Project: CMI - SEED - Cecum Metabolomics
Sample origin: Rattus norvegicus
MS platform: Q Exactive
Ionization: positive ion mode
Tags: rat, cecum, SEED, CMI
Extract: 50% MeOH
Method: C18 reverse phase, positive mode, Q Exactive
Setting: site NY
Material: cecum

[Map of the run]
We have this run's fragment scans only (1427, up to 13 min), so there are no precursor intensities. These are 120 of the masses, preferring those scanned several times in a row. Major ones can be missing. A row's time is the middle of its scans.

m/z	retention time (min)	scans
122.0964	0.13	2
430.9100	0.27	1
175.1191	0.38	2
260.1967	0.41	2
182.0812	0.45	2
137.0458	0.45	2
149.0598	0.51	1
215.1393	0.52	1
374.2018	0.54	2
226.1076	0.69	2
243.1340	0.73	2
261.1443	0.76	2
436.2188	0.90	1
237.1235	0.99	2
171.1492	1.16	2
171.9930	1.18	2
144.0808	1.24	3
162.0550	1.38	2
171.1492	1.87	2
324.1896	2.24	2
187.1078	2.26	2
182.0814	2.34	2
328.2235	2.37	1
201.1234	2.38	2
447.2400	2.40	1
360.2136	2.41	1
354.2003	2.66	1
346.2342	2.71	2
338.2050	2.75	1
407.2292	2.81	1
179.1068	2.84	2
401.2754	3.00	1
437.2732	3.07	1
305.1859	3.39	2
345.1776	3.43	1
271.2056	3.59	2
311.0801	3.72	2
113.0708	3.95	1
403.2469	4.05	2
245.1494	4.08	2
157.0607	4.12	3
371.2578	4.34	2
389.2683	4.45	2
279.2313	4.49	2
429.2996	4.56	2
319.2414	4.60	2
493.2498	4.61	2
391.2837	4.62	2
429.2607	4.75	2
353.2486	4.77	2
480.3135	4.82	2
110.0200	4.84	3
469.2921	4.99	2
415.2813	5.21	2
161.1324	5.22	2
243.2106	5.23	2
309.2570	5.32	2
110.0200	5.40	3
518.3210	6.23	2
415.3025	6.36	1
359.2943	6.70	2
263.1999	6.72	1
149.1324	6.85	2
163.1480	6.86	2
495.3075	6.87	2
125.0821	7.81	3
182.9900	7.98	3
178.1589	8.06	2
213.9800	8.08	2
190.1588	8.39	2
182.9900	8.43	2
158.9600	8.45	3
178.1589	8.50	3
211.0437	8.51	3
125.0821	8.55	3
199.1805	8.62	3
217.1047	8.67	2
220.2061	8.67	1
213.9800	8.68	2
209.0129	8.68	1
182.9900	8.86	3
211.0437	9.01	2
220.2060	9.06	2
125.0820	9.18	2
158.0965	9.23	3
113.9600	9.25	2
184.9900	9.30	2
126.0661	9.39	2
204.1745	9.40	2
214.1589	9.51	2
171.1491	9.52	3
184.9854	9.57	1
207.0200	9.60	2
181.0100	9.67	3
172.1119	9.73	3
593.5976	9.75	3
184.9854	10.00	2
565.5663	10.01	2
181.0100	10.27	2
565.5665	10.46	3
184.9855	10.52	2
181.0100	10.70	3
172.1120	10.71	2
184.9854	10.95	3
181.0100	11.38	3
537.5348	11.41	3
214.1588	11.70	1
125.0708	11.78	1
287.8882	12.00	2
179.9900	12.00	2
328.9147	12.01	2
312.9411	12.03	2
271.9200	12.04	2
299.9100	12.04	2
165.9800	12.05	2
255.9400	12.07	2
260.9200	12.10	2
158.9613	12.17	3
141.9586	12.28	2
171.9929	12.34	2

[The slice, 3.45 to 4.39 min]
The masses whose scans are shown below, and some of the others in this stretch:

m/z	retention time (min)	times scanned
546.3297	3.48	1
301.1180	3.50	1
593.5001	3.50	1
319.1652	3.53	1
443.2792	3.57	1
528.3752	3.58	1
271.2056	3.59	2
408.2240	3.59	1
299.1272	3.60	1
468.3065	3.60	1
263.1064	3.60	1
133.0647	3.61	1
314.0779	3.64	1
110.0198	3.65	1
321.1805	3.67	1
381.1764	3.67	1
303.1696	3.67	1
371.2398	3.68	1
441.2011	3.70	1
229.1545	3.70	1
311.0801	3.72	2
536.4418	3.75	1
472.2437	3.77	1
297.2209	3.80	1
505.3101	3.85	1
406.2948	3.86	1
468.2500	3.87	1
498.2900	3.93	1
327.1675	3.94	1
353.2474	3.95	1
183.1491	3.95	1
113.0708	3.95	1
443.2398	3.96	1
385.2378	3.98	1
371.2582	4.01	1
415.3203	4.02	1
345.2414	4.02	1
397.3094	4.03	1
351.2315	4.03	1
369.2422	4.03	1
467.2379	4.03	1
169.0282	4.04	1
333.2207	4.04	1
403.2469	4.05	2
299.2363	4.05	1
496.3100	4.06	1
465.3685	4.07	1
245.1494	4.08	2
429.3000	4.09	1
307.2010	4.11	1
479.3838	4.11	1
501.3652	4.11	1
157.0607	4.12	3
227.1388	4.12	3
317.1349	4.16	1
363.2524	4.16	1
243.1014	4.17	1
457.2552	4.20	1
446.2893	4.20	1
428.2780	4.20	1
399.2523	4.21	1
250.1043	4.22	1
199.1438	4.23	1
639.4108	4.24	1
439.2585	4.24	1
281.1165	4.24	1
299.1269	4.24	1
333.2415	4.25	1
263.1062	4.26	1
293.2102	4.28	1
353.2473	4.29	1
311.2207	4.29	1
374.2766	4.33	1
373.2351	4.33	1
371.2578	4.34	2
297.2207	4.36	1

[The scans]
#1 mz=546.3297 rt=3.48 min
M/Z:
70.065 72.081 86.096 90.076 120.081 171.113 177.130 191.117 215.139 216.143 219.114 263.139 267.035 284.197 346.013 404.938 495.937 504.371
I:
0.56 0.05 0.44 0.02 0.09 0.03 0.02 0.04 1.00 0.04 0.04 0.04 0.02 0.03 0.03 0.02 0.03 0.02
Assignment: Best ion formula, uncertain: C28H44N5O6+.
Peaks:
- m/z 70.065 C4H8N+
- m/z 72.081 C4H10N+
- m/z 86.096 C5H12N+
- m/z 120.081 C8H10N+
- m/z 191.117 C11H15N2O+
- m/z 215.139 C10H19N2O3+

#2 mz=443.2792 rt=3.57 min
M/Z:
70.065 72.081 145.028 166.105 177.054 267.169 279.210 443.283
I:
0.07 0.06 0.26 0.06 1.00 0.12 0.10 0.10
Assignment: Best ion formula, uncertain: C27H39O5+.
Peaks:
- m/z 145.028 C9H5O2+
- m/z 177.054 C10H9O3+
- m/z 279.210 C21H27+
- m/z 443.283 precursor

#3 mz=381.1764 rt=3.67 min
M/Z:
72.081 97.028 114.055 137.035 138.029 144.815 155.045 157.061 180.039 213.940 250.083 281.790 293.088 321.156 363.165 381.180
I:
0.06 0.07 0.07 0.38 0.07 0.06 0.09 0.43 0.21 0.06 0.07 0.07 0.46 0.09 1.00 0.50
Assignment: Likely formula C17H24N4O6 ([M+H]+, ion C17H25N4O6+).
Peaks:
- m/z 72.081 C4H10N+
- m/z 97.028 C5H5O2+
- m/z 114.055 C5H8NO2+
- m/z 137.035 C6H5N2O2+
- m/z 138.029 C5H4N3O2+
- m/z 155.045 C6H7N2O3+
- m/z 157.061 C6H9N2O3+
- m/z 293.088 C12H13N4O5+
- m/z 321.156 C15H21N4O4+
- m/z 363.165 C17H23N4O5+
- m/z 381.180 precursor

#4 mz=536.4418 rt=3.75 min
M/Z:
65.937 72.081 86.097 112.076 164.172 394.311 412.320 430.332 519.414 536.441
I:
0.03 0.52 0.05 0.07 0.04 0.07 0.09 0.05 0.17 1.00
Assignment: Likely formula C31H57N3O4 ([M+H]+, ion C31H58N3O4+). Class: Steroids and steroid derivatives.
Chance of each structure for C31H57N3O4 [M+H]+:
- CC(CCC(=O)NCCCNCCCCN)C1CCC2C3C(O)C(O)C4CC(O)CCC4(C)C3CCC12C (in silico) 0.10
- CC(CCC(=O)NCCCNCCCCN)C1C(O)CC2C3C(O)CC4CC(O)CCC4(C)C3CCC21C (in silico) 0.05
- other 0.85
Peaks:
- m/z 72.081 C4H10N+
- m/z 86.097 C5H12N+
- m/z 112.076 C6H10NO+
- m/z 519.414 C31H55N2O4+
- m/z 536.441 precursor

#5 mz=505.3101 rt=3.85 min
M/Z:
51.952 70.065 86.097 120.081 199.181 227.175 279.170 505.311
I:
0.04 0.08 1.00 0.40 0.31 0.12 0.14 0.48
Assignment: Low-mass fragments fit 120.081 C8H10N+, 86.097 C5H12N+, 70.065 C4H8N+. Formula candidates: C28H45N2O4S+ 0.26.

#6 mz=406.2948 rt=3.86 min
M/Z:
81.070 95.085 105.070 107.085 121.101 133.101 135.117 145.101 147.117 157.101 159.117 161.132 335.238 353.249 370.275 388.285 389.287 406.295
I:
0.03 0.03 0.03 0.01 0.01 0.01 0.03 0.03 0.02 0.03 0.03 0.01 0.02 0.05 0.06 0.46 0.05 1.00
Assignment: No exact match. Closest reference: a known compound, COC(=O)CCC(C)C1CCC2C3CC(=O)C4CC(O)CCC4(C)C3CCC12C ([M+H]+ 405.2999), shifted by +0.9952 (+N -CH). Ion C24H40NO4+, neutral C24H39NO4. Treat the relationship as a lead only.
Peaks:
- m/z 81.070 C6H9+
- m/z 95.085 C7H11+
- m/z 105.070 C8H9+
- m/z 107.085 C8H11+
- m/z 121.101 C9H13+
- m/z 133.101 C10H13+
- m/z 135.117 C10H15+
- m/z 145.101 C11H13+
- m/z 147.117 C11H15+
- m/z 157.101 C12H13+
- m/z 159.117 C12H15+
- m/z 161.132 C12H17+
- m/z 370.275 C24H36NO2+
- m/z 388.285 C24H38NO3+
- m/z 406.295 precursor

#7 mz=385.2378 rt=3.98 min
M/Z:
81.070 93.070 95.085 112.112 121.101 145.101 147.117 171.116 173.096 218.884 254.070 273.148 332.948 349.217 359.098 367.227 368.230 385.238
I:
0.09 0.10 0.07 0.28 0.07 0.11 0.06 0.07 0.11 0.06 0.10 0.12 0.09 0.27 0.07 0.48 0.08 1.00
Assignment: Precursor loses H2O to 367.227, 2 H2O to 349.217. Low-mass fragments fit 171.116 C13H15+, 147.117 C11H15+, 145.101 C11H13+, 121.101 C9H13+, 112.112 C7H14N+, 95.085 C7H11+, 93.070 C7H9+, 81.070 C6H9+.

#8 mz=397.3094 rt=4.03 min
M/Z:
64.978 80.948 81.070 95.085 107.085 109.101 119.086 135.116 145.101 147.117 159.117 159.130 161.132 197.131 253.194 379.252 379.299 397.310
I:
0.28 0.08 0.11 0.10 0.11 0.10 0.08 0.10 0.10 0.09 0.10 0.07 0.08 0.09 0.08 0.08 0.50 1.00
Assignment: Best ion formula, uncertain: C27H41O2+.
Peaks:
- m/z 81.070 C6H9+
- m/z 95.085 C7H11+
- m/z 107.085 C8H11+
- m/z 109.101 C8H13+
- m/z 119.086 C9H11+
- m/z 135.116 C10H15+
- m/z 145.101 C11H13+
- m/z 147.117 C11H15+
- m/z 159.117 C12H15+
- m/z 161.132 C12H17+
- m/z 253.194 C19H25+
- m/z 379.299 C27H39O+
- m/z 397.310 precursor

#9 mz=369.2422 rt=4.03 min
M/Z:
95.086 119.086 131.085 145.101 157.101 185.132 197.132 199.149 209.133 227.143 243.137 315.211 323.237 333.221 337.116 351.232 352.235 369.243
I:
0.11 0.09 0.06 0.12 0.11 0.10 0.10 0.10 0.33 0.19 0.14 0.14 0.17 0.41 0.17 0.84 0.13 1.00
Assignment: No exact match. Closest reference: 6a,12a-Dihydroxylithocholic acid, CC(CCC(=O)O)C1CCC2C3CC(O)C4CC(O)CCC4(C)C3CC(O)C12C ([M+H-2H2O]+ 373.2737), shifted by -4.0313 (-H4). That gives C24H33O3+. Treat the relationship as a lead only.
Peaks:
- m/z 95.086 C7H11+
- m/z 119.086 C9H11+
- m/z 131.085 C10H11+
- m/z 145.101 C11H13+
- m/z 157.101 C12H13+
- m/z 185.132 C14H17+
- m/z 197.132 C15H17+
- m/z 199.149 C15H19+
- m/z 209.133 C16H17+
- m/z 227.143 C16H19O+
- m/z 243.137 C16H19O2+
- m/z 315.211 C24H27+
- m/z 333.221 C24H29O+
- m/z 351.232 C24H31O2+
- m/z 369.243 precursor

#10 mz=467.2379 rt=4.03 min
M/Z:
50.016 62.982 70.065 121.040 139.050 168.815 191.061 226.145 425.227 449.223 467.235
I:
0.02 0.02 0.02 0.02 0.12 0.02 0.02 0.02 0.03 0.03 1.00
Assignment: Precursor loses C2H2O to 425.227. Low-mass fragments fit 139.050 C6H7N2O2+, 70.065 C4H8N+. Formula candidates: C23H35N2O8+ 0.33.

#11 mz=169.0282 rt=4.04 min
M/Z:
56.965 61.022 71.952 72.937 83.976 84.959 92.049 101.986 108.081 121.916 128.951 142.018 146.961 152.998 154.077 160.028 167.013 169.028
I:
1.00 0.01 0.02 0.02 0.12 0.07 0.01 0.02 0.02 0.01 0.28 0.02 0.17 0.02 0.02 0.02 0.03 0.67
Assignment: Reads as inorganic or metal-containing ion.

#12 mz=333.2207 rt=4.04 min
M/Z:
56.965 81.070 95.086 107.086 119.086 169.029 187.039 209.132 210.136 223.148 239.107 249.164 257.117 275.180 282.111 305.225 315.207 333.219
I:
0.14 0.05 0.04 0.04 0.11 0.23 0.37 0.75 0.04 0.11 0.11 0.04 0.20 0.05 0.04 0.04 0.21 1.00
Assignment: Low-mass fragments fit 119.086 C9H11+, 107.086 C8H11+, 95.086 C7H11+, 81.070 C6H9+.

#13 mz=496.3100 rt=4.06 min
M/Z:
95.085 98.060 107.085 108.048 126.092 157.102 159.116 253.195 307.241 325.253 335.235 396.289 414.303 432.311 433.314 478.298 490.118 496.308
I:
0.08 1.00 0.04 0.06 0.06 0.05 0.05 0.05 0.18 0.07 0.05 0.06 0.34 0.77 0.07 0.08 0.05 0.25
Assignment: Likely formula C27H45NO5S ([M+H]+, ion C27H46NO5S+). Class: Steroids and steroid derivatives.
Chance of each structure for C27H45NO5S [M+H]+:
- CC(CCC(=O)NCCS(C)=O)C1CCC2C3C(O)CC4CC(O)CCC4(C)C3CC(=O)C12C (in silico) 0.14
- other 0.86
Peaks:
- m/z 95.085 C7H11+
- m/z 98.060 C5H8NO+
- m/z 107.085 C8H11+
- m/z 108.048 C3H10NOS+
- m/z 126.092 C7H12NO+
- m/z 157.102 C12H13+
- m/z 159.116 C12H15+
- m/z 253.195 C19H25+
- m/z 325.253 C23H33O+
- m/z 396.289 C26H38NO2+
- m/z 414.303 C23H44NO3S+
- m/z 432.311 C26H42NO4+
- m/z 478.298 C27H44NO4S+
- m/z 496.308 precursor

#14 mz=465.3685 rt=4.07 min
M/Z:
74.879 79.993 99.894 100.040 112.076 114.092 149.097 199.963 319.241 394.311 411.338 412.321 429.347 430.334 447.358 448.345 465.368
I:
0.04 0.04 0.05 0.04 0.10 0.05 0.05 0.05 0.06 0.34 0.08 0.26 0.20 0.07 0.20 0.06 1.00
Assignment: [M+H]+ of C27H48N2O4; probably 1,3-diaminopropane-CA, CC(CCC(=O)NCCCN)C1CCC2C3C(O)CC4CC(O)CCC4(C)C3CC(O)C12C or a near isomer. Class: Steroids and steroid derivatives.
Chance of each structure for C27H48N2O4 [M+H]+:
- 1,3-diaminopropane-CA, CC(CCC(=O)NCCCN)C1CCC2C3C(O)CC4CC(O)CCC4(C)C3CC(O)C12C 0.35
- CC(CCC(=O)NCCCN)C1CCC2C3C(O)C(O)C4CC(O)CCC4(C)C3CCC12C (in silico) 0.03
- other 0.62
Peaks:
- m/z 100.040 C4H6NO2+
- m/z 112.076 C6H10NO+
- m/z 114.092 C6H12NO+
- m/z 149.097 C10H13O+
- m/z 319.241 C24H31+
- m/z 394.311 C27H40NO+
- m/z 411.338 C27H43N2O+
- m/z 412.321 C27H42NO2+
- m/z 429.347 C27H45N2O2+
- m/z 447.358 C27H47N2O3+
- m/z 465.368 precursor

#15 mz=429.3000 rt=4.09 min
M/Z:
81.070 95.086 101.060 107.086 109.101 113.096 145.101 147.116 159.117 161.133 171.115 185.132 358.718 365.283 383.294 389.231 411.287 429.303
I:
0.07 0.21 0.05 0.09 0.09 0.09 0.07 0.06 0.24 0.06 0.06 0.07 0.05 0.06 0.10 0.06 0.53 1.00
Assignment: Precursor loses CH2O2 to 383.294, CH2O2 + H2O to 365.283. Low-mass fragments fit 161.133 C12H17+, 159.117 C12H15+, 147.116 C11H15+, 145.101 C11H13+, 113.096 C7H13O+, 109.101 C8H13+, 107.086 C8H11+, 101.060 C5H9O2+, 95.086 C7H11+, 81.070 C6H9+.

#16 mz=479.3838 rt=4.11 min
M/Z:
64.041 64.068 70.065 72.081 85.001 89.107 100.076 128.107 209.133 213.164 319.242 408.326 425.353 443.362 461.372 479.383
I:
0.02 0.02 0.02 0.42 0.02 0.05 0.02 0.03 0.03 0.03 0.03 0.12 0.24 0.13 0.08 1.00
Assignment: C28H50N2O4, [M+H]+: Putrescine-CA or an isomer (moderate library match). CC(CCC(=O)NCCCCN)C1CCC2C3C(O)CC4CC(O)CCC4(C)C3CC(O)C12C.
Peaks:
- m/z 72.081 C4H10N+
- m/z 89.107 C4H13N2+
- m/z 100.076 C5H10NO+
- m/z 128.107 C7H14NO+
- m/z 209.133 C16H17+
- m/z 213.164 C16H21+
- m/z 408.326 C28H42NO+
- m/z 425.353 C28H45N2O+
- m/z 443.362 C28H47N2O2+
- m/z 461.372 C28H49N2O3+
- m/z 479.383 precursor

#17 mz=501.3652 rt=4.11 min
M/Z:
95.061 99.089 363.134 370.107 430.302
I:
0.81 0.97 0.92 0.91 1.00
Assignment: Elutes with scan 16, and the two masses fit one molecule, C28H50N2O4, as [M+H]+ there and [M+Na]+ here. That would make the ion C28H50N2NaO4+.

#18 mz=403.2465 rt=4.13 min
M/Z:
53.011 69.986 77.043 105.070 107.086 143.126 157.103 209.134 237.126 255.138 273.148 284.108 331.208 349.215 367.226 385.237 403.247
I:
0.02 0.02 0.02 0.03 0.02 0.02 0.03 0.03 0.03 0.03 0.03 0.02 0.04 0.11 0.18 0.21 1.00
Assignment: [M+H]+ of C24H34O5; probably Gamabufotalin, CC12CCC(O)CC1CCC1C2C(O)CC2(C)C(c3ccc(=O)oc3)CCC12O or a near isomer. Class: Steroids and steroid derivatives.
Chance of each structure for C24H34O5 [M+H]+:
- Gamabufotalin, CC12CCC(O)CC1CCC1C2C(O)CC2(C)C(c3ccc(=O)oc3)CCC12O 0.25
- Telocinobufagin, CC12CCC(O)CC1(O)CCC1C2CCC2(C)C(c3ccc(=O)oc3)CCC12O 0.21
- Bufogenin B, CC12CCC(O)CC1CCC1C2CCC2(C)C(c3ccc(=O)oc3)C(O)CC12O 0.08
- Dehydrocholic acid, CC(CCC(=O)O)C1CCC2C3C(=O)CC4CC(=O)CCC4(C)C3CC(=O)C12C 0.08
- 12alpha-hydroxybufalin, CC12CCC(O)CC1CCC1C2CC(O)C2(C)C(c3ccc(=O)oc3)CCC12O 0.06
- other 0.32
Peaks:
- m/z 105.070 C8H9+
- m/z 107.086 C8H11+
- m/z 255.138 C17H19O2+
- m/z 273.148 C17H21O3+
- m/z 349.215 C24H29O2+
- m/z 367.226 C24H31O3+
- m/z 385.237 C24H33O4+
- m/z 403.247 precursor

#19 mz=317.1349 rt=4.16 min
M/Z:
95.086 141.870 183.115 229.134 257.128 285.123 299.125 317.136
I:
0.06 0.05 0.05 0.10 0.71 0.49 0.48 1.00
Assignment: Best ion formula, uncertain: C16H22NaO5+. This scan alone may not settle the call.

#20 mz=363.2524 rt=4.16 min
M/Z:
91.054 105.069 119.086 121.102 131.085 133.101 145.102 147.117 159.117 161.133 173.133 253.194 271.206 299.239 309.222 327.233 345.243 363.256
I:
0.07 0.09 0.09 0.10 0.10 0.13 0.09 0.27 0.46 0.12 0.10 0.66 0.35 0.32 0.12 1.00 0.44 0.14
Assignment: Ion formula C22H35O4+; adduct and structure open. Class: Steroids and steroid derivatives.
Peaks:
- m/z 91.054 C7H7+
- m/z 105.069 C8H9+
- m/z 119.086 C9H11+
- m/z 121.102 C9H13+
- m/z 131.085 C10H11+
- m/z 133.101 C10H13+
- m/z 147.117 C11H15+
- m/z 159.117 C12H15+
- m/z 161.133 C12H17+
- m/z 173.133 C13H17+
- m/z 253.194 C19H25+
- m/z 271.206 C19H27O+
- m/z 309.222 C22H29O+
- m/z 327.233 C22H31O2+
- m/z 345.243 C22H33O3+
- m/z 363.256 precursor

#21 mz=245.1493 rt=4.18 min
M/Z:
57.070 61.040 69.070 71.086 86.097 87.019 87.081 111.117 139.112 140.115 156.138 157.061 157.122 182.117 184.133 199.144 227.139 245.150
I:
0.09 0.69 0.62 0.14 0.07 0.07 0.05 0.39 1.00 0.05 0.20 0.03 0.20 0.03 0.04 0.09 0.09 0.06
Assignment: [M+H]+ of C11H20N2O4; best candidate, uncertain: 2-(carbamoylcarbamoyl)-2-ethyl-3-methylhexanoic acid, CCCC(C)C(CC)(C(=O)O)C(=O)NC(N)=O. Class: Carboxylic acids and derivatives.
Chance of each structure for C11H20N2O4 [M+H]+:
- 2-(carbamoylcarbamoyl)-2-ethyl-3-methylhexanoic acid, CCCC(C)C(CC)(C(=O)O)C(=O)NC(N)=O 0.67
- other 0.33
Peaks:
- m/z 57.070 C4H9+
- m/z 69.070 C5H9+
- m/z 71.086 C5H11+
- m/z 86.097 C5H12N+
- m/z 87.019 C2H3N2O2+
- m/z 87.081 C5H11O+
- m/z 111.117 C8H15+
- m/z 139.112 C9H15O+
- m/z 156.138 C9H18NO+
- m/z 157.122 C9H17O2+
- m/z 199.144 C10H19N2O2+
- m/z 227.139 C11H19N2O3+
- m/z 245.150 precursor

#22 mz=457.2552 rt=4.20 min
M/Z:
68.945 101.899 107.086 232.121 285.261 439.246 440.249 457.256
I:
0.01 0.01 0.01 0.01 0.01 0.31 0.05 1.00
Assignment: Likely formula C25H38O6 ([M+Na]+, ion C25H38NaO6+).
Peaks:
- m/z 439.246 C25H36NaO5+
- m/z 457.256 precursor

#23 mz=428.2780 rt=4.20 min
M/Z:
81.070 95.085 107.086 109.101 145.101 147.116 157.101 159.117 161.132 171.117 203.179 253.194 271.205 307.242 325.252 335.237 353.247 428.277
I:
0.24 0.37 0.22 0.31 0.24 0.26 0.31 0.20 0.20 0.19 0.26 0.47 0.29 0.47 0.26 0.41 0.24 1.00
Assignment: Tentatively Glyco-delta22-omega-muricholic acid, CC(C=CC(=O)NCC(=O)O)C1CCC2C3C(O)C(O)C4CC(O)CCC4(C)C3CCC12C or a related isomer (C26H41NO6, [M+H-2H2O]+). Class: Steroids and steroid derivatives.
Peaks:
- m/z 81.070 C6H9+
- m/z 95.085 C7H11+
- m/z 107.086 C8H11+
- m/z 109.101 C8H13+
- m/z 145.101 C11H13+
- m/z 147.116 C11H15+
- m/z 157.101 C12H13+
- m/z 159.117 C12H15+
- m/z 161.132 C12H17+
- m/z 171.117 C13H15+
- m/z 203.179 C15H23+
- m/z 253.194 C19H25+
- m/z 271.205 C19H27O+
- m/z 307.242 C23H31+
- m/z 325.252 C23H33O+
- m/z 335.237 C24H31O+
- m/z 353.247 C24H33O2+
- m/z 428.277 precursor

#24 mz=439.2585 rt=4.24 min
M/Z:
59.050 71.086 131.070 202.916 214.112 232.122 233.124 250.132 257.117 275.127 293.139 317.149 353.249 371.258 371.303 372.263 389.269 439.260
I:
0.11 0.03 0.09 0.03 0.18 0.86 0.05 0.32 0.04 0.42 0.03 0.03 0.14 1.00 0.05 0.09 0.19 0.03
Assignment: Low-mass fragments fit 131.070 C6H11O3+, 59.050 C3H7O+.

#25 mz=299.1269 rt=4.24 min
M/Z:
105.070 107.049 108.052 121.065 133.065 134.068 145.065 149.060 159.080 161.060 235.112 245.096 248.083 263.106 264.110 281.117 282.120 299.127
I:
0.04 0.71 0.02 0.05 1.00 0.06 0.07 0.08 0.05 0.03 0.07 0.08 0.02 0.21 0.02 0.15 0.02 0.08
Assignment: Neutral formula C18H18O4 ([M+H]+); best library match Enterolactone, SMILES O=C1OCC(Cc2cccc(O)c2)C1Cc1cccc(O)c1. (Lignans, neolignans and related compounds / Furanoid lignans).
Peaks:
- m/z 105.070 C8H9+
- m/z 107.049 C7H7O+ (*Cc1cccc(O)c1)
- m/z 121.065 C8H9O+
- m/z 133.065 C9H9O+
- m/z 145.065 C10H9O+
- m/z 149.060 C9H9O2+
- m/z 159.080 C11H11O+
- m/z 161.060 C10H9O2+
- m/z 235.112 C17H15O+
- m/z 245.096 C18H13O+
- m/z 263.106 C18H15O2+
- m/z 281.117 C18H17O3+
- m/z 299.127 precursor

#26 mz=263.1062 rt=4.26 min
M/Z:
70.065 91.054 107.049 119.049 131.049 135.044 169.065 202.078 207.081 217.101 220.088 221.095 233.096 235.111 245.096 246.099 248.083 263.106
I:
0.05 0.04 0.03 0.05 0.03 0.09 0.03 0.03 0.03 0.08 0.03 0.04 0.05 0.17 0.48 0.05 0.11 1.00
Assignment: Appears at about the same time as scan 25, and together they fit one molecule, C18H18O4, as [M+H]+ there and [M+H-2H2O]+ here. From this scan alone: Precursor loses H2O to 245.096, CO to 235.111, CH2O to 233.096, CH2O2 to 217.101. Low-mass fragments fit 91.054 C7H7+, 70.065 C4H8N+. Formula candidates: C10H19N2O4S+ 0.44.

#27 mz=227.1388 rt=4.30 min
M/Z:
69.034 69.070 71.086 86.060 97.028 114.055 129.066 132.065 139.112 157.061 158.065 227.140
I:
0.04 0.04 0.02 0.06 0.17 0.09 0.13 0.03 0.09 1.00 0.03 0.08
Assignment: [M+H]+ of C11H18N2O3, probably pentobarbital, CCCC(C)C1(CC)C(=O)NC(=O)NC1=O. Class: Diazines.
Chance of each structure for C11H18N2O3 [M+H]+:
- pentobarbital, CCCC(C)C1(CC)C(=O)NC(=O)NC1=O 0.83
- 5-ethyl-5-pentan-3-yl-1,3-diazinane-2,4,6-trione, CCC(CC)C1(CC)C(=O)NC(=O)NC1=O 0.04
- Amobarbital, CCC1(CCC(C)C)C(=O)N=C(O)NC1=O 0.03
- other 0.10
Peaks:
- m/z 69.034 C4H5O+
- m/z 69.070 C5H9+
- m/z 86.060 C4H8NO+
- m/z 97.028 C5H5O2+
- m/z 114.055 C5H8NO2+
- m/z 129.066 C5H9N2O2+
- m/z 139.112 C9H15O+
- m/z 157.061 C6H9N2O3+ (*C1(CC)C(=O)NC(=O)NC1=O)
- m/z 227.140 precursor

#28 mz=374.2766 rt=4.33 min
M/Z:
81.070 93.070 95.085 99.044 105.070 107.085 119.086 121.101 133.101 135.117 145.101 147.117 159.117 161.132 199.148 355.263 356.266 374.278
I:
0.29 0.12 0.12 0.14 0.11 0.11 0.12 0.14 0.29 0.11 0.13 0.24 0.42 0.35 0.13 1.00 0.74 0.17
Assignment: Ion formula C24H37O3+; adduct and structure open. Class: Steroids and steroid derivatives. What was isolated is the M+1 isotope of that ion.

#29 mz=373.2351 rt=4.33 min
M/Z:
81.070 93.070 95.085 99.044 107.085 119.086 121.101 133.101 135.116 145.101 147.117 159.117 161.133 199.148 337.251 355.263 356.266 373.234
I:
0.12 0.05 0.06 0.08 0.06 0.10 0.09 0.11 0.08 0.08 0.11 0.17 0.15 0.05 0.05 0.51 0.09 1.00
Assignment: Best ion formula, uncertain: C21H34NaO4+.
Chance of each structure for C21H34O4 [M+Na]+:
- Tetrahydrocorticosterone, CC12CC(O)C3C(CCC4CC(O)CCC43C)C1CCC2C(=O)CO 0.38
- other 0.62
Peaks:
- m/z 81.070 C6H9+
- m/z 93.070 C7H9+
- m/z 95.085 C7H11+
- m/z 99.044 C5H7O2+
- m/z 107.085 C8H11+
- m/z 119.086 C9H11+
- m/z 121.101 C9H13+
- m/z 133.101 C10H13+
- m/z 135.116 C10H15+
- m/z 145.101 C11H13+
- m/z 147.117 C11H15+
- m/z 159.117 C12H15+
- m/z 161.133 C12H17+
- m/z 199.148 C15H19+
- m/z 373.234 precursor

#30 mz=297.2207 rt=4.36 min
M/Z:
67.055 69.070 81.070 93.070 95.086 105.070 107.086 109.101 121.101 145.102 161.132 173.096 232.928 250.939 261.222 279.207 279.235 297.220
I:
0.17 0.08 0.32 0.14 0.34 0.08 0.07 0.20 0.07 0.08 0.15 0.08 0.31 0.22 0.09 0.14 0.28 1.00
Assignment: Best ion formula, uncertain: C21H29O+. This scan alone may not settle the call.
Peaks:
- m/z 67.055 C5H7+
- m/z 69.070 C5H9+
- m/z 81.070 C6H9+
- m/z 93.070 C7H9+
- m/z 95.086 C7H11+
- m/z 105.070 C8H9+
- m/z 107.086 C8H11+
- m/z 109.101 C8H13+
- m/z 121.101 C9H13+
- m/z 145.102 C11H13+
- m/z 161.132 C12H17+
- m/z 173.096 C12H13O+
- m/z 297.220 precursor

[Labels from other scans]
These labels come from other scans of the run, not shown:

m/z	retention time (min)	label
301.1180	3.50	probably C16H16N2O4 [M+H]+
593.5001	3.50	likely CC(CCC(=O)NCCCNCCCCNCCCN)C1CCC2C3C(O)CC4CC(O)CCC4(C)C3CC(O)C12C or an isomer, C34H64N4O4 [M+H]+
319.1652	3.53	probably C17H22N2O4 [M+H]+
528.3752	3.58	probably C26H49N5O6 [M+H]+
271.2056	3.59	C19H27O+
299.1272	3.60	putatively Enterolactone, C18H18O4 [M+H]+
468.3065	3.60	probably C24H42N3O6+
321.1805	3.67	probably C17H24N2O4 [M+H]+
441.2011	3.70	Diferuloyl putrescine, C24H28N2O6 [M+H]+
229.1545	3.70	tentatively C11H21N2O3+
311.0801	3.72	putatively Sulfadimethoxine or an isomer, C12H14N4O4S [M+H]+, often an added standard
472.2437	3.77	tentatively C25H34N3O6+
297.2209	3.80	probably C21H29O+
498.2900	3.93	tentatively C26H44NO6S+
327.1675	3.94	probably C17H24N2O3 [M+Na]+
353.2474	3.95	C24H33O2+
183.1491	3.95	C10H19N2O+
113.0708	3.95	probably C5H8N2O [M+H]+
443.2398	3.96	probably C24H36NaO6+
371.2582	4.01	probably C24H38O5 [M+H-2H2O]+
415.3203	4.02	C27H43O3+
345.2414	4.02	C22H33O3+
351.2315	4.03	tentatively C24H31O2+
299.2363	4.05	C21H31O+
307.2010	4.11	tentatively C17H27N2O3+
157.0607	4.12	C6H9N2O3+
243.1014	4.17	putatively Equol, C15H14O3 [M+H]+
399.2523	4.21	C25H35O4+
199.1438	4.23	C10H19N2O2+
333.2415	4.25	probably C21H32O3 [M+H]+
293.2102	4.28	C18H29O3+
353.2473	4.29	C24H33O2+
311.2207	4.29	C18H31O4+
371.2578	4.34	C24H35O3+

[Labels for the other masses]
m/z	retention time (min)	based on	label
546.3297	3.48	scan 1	tentatively C28H44N5O6+
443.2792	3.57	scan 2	tentatively C27H39O5+
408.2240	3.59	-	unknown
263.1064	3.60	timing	probably [M+H-2H2O]+ of the molecule that gives 299.1272 (putatively Enterolactone)
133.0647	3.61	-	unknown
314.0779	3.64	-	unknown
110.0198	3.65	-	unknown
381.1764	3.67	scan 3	probably C17H24N4O6 [M+H]+
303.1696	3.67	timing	probably [M+H-H2O]+ of the molecule that gives 321.1805 (C17H24N2O4)
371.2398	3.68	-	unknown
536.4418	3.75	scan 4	probably C31H57N3O4 [M+H]+
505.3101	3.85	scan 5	unknown
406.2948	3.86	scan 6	probably C24H39NO4 [M+H]+
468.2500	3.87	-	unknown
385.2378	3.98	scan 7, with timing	probably [M+H-H2O]+ of the molecule that gives 403.2469 (likely Gamabufotalin or an isomer)
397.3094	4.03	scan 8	tentatively C27H41O2+
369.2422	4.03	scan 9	C24H33O3+
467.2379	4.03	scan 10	unknown
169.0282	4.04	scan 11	probably an inorganic or metal-containing ion
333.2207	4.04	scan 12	unknown
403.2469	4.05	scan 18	likely Gamabufotalin or an isomer, C24H34O5 [M+H]+
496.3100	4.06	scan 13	probably C27H45NO5S [M+H]+
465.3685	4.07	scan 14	likely 1,3-diaminopropane-CA or an isomer, C27H48N2O4 [M+H]+
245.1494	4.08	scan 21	tentatively 2-(carbamoylcarbamoyl)-2-ethyl-3-methylhexanoic acid, C11H20N2O4 [M+H]+
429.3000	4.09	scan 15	unknown
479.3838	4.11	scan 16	tentatively Putrescine-CA or an isomer, C28H50N2O4 [M+H]+
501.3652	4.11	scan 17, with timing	probably [M+Na]+ of the molecule that gives 479.3838 (tentatively Putrescine-CA or an isomer)
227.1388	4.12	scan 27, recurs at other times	likely pentobarbital, C11H18N2O3 [M+H]+ (perhaps background, or a peak's tail)
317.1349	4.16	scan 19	tentatively C16H22NaO5+
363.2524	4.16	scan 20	C22H35O4+
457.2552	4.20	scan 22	probably C25H38O6 [M+Na]+
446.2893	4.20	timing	probably [M+H-H2O]+ of the molecule that gives 428.2780 (tentatively Glyco-delta22-omega-muricholic acid or an isomer)
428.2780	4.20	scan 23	tentatively Glyco-delta22-omega-muricholic acid or an isomer, C26H41NO6 [M+H-2H2O]+
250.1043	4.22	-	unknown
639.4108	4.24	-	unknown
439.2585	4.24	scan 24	unknown
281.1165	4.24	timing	probably [M+H-H2O]+ of the molecule that gives 299.1269 (putatively Enterolactone)
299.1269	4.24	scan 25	putatively Enterolactone, C18H18O4 [M+H]+
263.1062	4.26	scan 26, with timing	probably [M+H-2H2O]+ of the molecule that gives 299.1269 (putatively Enterolactone)
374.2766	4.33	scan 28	perhaps an isotope peak of C24H37O3+
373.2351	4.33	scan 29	tentatively C21H34NaO4+
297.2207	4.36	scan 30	tentatively C21H29O+

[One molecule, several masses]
- At 3.60 min, 2 masses probably come from one molecule, putatively Enterolactone (C18H18O4): 299.1272 [M+H]+ and 263.1064 [M+H-2H2O]+.
- At 3.67 min, 2 masses probably come from one molecule, C17H24N2O4: 321.1805 [M+H]+ and 303.1696 [M+H-H2O]+.
- At 4.05 min, 2 masses probably come from one molecule, likely Gamabufotalin or an isomer (C24H34O5): 403.2469 [M+H]+ and 385.2378 [M+H-H2O]+.
- At 4.11 min, 2 masses probably come from one molecule, tentatively Putrescine-CA or an isomer (C28H50N2O4): 479.3838 [M+H]+ and 501.3652 [M+Na]+.
- At 4.20 min, 2 masses probably come from one molecule, tentatively Glyco-delta22-omega-muricholic acid or an isomer (C26H41NO6): 428.2780 [M+H-2H2O]+ and 446.2893 [M+H-H2O]+.
- At 4.24 min, 3 masses probably come from one molecule, putatively Enterolactone (C18H18O4): 299.1269 [M+H]+, 281.1165 [M+H-H2O]+ and 263.1062 [M+H-2H2O]+.